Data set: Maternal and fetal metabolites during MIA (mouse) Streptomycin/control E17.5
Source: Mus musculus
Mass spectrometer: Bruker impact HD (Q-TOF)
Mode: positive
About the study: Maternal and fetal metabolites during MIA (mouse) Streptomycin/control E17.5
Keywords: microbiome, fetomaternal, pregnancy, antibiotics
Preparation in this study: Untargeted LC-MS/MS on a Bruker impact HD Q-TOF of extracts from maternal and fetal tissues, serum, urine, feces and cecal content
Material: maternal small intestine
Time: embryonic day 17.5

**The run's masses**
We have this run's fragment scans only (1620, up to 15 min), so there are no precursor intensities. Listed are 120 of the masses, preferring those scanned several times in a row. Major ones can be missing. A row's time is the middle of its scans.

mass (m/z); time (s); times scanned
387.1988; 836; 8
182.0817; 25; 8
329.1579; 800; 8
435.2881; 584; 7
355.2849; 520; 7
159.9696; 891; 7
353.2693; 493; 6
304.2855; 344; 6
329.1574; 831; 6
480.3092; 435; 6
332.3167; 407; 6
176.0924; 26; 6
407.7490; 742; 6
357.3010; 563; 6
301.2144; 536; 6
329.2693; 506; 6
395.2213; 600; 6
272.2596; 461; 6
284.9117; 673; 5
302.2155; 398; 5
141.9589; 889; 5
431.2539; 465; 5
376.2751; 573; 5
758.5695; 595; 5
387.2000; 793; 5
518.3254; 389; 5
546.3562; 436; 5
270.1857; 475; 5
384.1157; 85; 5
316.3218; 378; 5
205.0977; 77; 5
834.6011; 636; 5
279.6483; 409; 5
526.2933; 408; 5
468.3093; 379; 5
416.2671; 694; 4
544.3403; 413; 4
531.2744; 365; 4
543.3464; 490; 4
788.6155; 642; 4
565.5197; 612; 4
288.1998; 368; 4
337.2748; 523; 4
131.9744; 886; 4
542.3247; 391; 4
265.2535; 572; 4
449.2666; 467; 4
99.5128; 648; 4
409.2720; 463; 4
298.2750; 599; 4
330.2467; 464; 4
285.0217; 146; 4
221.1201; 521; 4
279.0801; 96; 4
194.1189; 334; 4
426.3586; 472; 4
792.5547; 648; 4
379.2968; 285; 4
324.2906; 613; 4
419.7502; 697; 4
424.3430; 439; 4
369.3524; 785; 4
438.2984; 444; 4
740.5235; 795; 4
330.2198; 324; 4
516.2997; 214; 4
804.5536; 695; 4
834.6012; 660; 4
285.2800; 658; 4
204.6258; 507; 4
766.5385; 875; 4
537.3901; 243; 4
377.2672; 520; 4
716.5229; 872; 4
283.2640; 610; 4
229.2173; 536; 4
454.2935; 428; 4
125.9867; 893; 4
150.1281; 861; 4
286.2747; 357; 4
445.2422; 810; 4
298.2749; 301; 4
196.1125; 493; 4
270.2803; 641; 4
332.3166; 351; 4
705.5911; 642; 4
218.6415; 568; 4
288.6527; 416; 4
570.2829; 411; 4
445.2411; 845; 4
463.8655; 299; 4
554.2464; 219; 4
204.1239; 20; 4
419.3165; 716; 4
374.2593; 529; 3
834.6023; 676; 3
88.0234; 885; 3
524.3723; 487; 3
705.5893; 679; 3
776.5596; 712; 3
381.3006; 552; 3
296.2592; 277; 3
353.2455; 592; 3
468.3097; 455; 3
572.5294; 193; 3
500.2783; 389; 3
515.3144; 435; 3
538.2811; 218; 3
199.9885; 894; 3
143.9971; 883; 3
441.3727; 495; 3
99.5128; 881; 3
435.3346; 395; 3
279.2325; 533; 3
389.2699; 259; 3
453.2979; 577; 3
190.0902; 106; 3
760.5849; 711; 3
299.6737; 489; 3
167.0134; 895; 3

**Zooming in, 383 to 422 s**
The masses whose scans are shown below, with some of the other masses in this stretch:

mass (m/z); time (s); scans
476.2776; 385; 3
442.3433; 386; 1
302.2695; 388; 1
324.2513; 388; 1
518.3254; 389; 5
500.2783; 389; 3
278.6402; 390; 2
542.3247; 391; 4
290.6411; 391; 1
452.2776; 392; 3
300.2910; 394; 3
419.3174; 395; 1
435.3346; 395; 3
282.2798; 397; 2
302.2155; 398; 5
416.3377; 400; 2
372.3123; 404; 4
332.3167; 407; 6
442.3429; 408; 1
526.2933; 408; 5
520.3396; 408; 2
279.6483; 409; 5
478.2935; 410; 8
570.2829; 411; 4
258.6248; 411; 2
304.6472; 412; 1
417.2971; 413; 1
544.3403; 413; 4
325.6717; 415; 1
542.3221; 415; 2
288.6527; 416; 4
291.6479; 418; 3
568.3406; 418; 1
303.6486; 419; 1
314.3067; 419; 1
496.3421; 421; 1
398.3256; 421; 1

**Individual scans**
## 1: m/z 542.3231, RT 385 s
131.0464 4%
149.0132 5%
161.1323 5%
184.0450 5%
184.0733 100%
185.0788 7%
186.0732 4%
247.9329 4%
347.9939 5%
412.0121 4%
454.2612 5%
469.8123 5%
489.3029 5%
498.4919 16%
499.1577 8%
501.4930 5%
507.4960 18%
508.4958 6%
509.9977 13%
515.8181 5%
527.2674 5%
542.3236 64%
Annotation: Probably LPC 20:5, C28H48NO7P, as [M+H]+. A better scan would help confirm this. Estimated probability 0.72.
Assigned peaks: m/z 161.1323 C12H17+ | m/z 184.0733 C5H15NO4P+ | m/z 542.3236 precursor

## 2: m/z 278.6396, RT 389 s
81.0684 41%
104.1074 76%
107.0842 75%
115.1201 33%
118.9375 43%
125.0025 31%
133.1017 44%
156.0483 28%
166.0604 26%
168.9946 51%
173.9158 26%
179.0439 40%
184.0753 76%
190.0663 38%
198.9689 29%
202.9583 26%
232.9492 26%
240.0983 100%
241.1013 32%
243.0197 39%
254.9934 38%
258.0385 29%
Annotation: No confident match or formula.

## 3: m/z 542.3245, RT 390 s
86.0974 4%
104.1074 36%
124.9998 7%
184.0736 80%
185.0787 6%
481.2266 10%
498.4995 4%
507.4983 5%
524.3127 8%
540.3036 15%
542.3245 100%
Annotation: Tentatively the lipid LPC 20:5 (C28H48NO7P, [M+H]+). A better scan would help confirm this. Estimated probability 0.68.
Assigned peaks: m/z 86.0974 C5H12N+ | m/z 104.1074 C5H14NO+ | m/z 124.9998 C2H6O4P+ | m/z 184.0736 C5H15NO4P+ | m/z 524.3127 C28H47NO6P+ (H2O lost) | m/z 542.3245 precursor

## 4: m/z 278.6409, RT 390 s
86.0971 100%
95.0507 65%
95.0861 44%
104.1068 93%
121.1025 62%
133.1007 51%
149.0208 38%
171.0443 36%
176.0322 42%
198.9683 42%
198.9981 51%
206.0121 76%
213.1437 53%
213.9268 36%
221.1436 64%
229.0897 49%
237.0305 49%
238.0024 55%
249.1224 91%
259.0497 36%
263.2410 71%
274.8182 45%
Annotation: Unknown.

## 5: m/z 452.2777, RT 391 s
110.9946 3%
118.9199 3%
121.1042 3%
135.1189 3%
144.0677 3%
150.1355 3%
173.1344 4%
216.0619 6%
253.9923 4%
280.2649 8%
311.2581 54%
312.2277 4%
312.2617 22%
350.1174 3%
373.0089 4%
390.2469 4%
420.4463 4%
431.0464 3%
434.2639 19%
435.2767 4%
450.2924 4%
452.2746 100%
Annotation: [M+H]+ of LPE 16:1, C21H42NO7P (rule-based lipid annotation).
Assigned peaks: m/z 280.2649 C18H34NO+ | m/z 311.2581 C19H35O3+ | m/z 452.2746 precursor

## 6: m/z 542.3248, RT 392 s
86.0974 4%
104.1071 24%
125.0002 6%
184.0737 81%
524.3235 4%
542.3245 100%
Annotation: [M+H]+ of LPC 20:5, C28H48NO7P (rule-based lipid annotation). The chain is known only by its carbons and double bonds.
Assigned peaks: m/z 86.0974 C5H12N+ | m/z 104.1071 C5H14NO+ | m/z 125.0002 C2H6O4P+ | m/z 184.0737 C5H15NO4P+ | m/z 542.3245 precursor

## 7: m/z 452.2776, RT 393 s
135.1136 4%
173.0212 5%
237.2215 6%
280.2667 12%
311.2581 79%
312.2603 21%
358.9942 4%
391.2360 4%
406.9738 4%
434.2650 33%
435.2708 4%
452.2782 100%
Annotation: LPE 16:1, C21H42NO7P, [M+H]+; lysophosphatidylethanolamine by its class-specific fragments.
Assigned peaks: m/z 173.0212 C3H10O6P+ | m/z 237.2215 C16H29O+ | m/z 311.2581 C19H35O3+ | m/z 434.2650 C21H41NO6P+ (H2O lost) | m/z 452.2782 precursor

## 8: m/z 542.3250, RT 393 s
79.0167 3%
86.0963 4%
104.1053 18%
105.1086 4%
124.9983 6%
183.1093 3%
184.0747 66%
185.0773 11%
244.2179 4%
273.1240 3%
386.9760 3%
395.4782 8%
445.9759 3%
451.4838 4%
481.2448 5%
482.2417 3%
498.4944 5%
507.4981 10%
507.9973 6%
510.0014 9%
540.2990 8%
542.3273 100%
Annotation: Ion formula C28H49NO7P+; adduct and structure open.

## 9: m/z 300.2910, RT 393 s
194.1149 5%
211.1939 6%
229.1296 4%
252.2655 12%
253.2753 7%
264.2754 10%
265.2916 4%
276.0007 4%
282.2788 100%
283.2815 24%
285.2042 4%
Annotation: Ion formula C18H38NO2+; adduct and structure open. Estimated probability 1.00.
Assigned peaks: m/z 282.2788 C18H36NO+ (H2O lost)

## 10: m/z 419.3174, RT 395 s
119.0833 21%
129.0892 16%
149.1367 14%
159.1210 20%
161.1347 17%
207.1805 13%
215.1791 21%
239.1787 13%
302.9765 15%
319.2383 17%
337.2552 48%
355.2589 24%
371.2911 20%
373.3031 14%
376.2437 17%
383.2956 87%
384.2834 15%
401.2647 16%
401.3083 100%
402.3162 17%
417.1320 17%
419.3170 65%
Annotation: Ion formula probably C26H43O4+.

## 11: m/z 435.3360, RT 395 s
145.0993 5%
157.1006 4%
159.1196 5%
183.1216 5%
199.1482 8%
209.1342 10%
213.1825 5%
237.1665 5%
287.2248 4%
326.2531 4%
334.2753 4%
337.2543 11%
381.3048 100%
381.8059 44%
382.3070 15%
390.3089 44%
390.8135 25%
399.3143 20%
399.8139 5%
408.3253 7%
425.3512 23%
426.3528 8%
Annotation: Neutral losses: 2 H2O to 399.3143, 3 H2O to 381.3048.

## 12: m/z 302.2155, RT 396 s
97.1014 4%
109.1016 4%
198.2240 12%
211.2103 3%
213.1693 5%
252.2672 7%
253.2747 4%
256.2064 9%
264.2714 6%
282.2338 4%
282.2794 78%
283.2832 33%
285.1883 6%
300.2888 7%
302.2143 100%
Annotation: Ion formula probably C16H32NO2S+. A better scan would help confirm this.

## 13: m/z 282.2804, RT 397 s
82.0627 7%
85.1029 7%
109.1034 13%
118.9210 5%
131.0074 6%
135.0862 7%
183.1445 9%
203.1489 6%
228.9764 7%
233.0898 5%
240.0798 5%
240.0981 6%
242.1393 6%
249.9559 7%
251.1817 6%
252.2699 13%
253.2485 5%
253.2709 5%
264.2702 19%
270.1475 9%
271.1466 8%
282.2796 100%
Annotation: Ion formula probably C18H36NO+.

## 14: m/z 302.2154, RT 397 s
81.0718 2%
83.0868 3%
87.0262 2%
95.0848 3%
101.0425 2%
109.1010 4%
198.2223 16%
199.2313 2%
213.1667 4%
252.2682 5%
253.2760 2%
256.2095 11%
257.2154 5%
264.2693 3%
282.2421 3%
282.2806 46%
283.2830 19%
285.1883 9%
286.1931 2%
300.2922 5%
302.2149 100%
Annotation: Ion formula probably C16H32NO2S+.

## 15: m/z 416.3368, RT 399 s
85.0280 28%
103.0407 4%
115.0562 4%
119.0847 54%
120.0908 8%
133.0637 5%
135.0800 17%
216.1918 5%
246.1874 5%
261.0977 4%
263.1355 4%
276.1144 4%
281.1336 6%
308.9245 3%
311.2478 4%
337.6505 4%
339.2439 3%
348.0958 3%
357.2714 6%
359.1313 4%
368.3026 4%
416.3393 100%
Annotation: By mass alone: 85.0280 C4H5O2+.

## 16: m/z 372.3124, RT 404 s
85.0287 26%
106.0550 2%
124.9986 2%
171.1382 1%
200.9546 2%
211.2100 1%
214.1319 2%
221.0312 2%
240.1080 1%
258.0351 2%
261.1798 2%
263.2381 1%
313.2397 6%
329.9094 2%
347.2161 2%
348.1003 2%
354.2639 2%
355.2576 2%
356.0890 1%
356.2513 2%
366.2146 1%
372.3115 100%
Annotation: Ion formula C21H42NO4+; adduct and structure open. Estimated probability 0.97. Likely class: Fatty Acyls.
Assigned peaks: m/z 85.0287 C4H5O2+ | m/z 171.1382 C10H19O2+ | m/z 263.2381 C18H31O+ | m/z 372.3115 precursor

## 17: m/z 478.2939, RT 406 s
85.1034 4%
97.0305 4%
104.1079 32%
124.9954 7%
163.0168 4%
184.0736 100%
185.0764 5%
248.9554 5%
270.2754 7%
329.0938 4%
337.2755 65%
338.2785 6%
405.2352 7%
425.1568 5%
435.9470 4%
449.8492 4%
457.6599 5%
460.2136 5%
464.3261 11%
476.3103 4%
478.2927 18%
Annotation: Ion formula C23H45NO7P+; adduct and structure open. Estimated probability 0.97. Likely class: Glycerophospholipids.
Assigned peaks: m/z 104.1079 C5H14NO+ | m/z 184.0736 C5H15NO4P+ | m/z 337.2755 C21H37O3+ | m/z 478.2927 precursor

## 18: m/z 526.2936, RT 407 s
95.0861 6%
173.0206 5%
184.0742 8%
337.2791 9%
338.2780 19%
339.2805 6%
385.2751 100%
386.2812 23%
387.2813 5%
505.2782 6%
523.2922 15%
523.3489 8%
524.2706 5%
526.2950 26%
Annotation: Ion formula C27H45NO7P+; adduct and structure open. Estimated probability 0.99. Likely class: Glycerophospholipids.
Assigned peaks: m/z 95.0861 C7H11+ | m/z 173.0206 C3H10O6P+ | m/z 184.0742 C5H15NO4P+ | m/z 385.2751 C25H37O3+ | m/z 526.2950 precursor

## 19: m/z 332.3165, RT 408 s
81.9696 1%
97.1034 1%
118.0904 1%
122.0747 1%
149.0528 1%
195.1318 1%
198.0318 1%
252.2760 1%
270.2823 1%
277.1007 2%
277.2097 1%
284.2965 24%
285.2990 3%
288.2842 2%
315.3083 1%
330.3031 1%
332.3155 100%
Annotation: Ion formula probably C19H42NO3+. Estimated probability 0.80.
Assigned peaks: m/z 284.2965 C18H38NO+ (CH4O2 lost) | m/z 332.3155 precursor
Ranked candidates for C19H38O3 [M+NH4]+: Methyl 12-hydroxyoctadecanoate, CCCCCCC(O)CCCCCCCCCCC(=O)OC (5%) | methyl 13-hydroxyoctadecanoate, CCCCCC(O)CCCCCCCCCCCC(=O)OC (4%) | methyl 10-hydroxyoctadecanoate, CCCCCCCCC(O)CCCCCCCCC(=O)OC (3%) | methyl (9R)-9-hydroxyoctadecanoate, CCCCCCCCCC(O)CCCCCCCC(=O)OC (3%) | not listed (85%)

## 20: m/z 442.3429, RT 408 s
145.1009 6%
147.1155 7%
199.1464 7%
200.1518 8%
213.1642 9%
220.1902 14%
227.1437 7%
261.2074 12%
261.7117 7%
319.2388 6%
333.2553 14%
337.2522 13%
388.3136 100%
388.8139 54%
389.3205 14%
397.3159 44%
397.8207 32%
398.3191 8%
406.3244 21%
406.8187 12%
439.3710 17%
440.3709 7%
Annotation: By mass alone: 145.1009 C11H13+.

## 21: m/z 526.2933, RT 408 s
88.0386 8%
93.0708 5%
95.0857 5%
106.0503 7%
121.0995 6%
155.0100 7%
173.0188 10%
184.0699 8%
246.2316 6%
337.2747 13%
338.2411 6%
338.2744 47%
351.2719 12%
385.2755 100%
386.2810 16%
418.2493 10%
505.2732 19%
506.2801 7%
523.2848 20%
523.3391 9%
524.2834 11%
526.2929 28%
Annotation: Ion formula C27H45NO7P+; adduct and structure open. Estimated probability 1.00. Likely class: Glycerophospholipids.
Assigned peaks: m/z 88.0386 C3H6NO2+ | m/z 93.0708 C7H9+ | m/z 95.0857 C7H11+ | m/z 106.0503 C3H8NO3+ | m/z 155.0100 C3H8O5P+ | m/z 337.2747 C21H37O3+ | m/z 385.2755 C25H37O3+ | m/z 418.2493 C24H37NO3P+ | m/z 526.2929 precursor

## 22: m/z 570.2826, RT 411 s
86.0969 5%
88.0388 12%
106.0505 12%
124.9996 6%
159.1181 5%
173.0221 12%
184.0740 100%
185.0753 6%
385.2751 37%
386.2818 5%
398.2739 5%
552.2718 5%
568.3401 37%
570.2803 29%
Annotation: Tentatively the lipid LPS 22:6 (C28H44NO9P, [M+H]+). Estimated probability 0.67.
Assigned peaks: m/z 86.0969 C5H12N+ | m/z 88.0388 C3H6NO2+ | m/z 106.0505 C3H8NO3+ | m/z 124.9996 C2H6O4P+ | m/z 173.0221 C3H10O6P+ | m/z 184.0740 C5H15NO4P+ | m/z 385.2751 C25H37O3+ | m/z 386.2818 C21H41NO3P+ | m/z 552.2718 C28H43NO8P+ (H2O lost) | m/z 570.2803 precursor

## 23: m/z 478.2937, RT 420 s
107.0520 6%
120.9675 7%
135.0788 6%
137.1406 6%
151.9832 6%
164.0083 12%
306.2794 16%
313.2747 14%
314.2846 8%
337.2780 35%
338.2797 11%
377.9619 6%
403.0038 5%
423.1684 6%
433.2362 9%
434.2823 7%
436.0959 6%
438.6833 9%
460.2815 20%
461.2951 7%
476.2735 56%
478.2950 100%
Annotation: Ion formula probably C23H45NO7P+.

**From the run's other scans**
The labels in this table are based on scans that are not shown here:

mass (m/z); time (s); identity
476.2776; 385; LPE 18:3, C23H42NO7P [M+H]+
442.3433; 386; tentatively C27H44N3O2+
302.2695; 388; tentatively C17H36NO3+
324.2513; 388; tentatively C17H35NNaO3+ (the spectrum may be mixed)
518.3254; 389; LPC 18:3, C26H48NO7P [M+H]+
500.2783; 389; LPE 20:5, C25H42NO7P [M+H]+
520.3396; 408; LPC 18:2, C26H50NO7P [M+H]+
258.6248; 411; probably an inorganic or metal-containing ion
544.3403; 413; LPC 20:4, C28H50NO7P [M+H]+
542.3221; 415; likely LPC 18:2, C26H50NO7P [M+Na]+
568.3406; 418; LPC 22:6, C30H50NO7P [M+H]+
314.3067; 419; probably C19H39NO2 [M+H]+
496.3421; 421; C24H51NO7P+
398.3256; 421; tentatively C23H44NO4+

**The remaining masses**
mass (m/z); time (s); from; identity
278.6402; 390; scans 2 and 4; unassigned
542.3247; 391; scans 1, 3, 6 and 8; likely LPC 20:5, C28H48NO7P [M+H]+
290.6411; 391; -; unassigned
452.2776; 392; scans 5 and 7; LPE 16:1, C21H42NO7P [M+H]+
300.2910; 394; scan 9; C18H38NO2+
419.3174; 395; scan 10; tentatively C26H43O4+
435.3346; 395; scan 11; unassigned
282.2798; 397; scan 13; tentatively C18H36NO+
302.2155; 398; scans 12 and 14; tentatively C16H32NO2S+
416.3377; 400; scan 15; unassigned
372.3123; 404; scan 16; C21H42NO4+
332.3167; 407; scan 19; tentatively C19H42NO3+
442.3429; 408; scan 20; unassigned
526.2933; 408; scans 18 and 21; C27H45NO7P+
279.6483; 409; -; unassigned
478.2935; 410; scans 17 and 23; C23H45NO7P+
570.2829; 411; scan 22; tentatively LPS 22:6, C28H44NO9P [M+H]+
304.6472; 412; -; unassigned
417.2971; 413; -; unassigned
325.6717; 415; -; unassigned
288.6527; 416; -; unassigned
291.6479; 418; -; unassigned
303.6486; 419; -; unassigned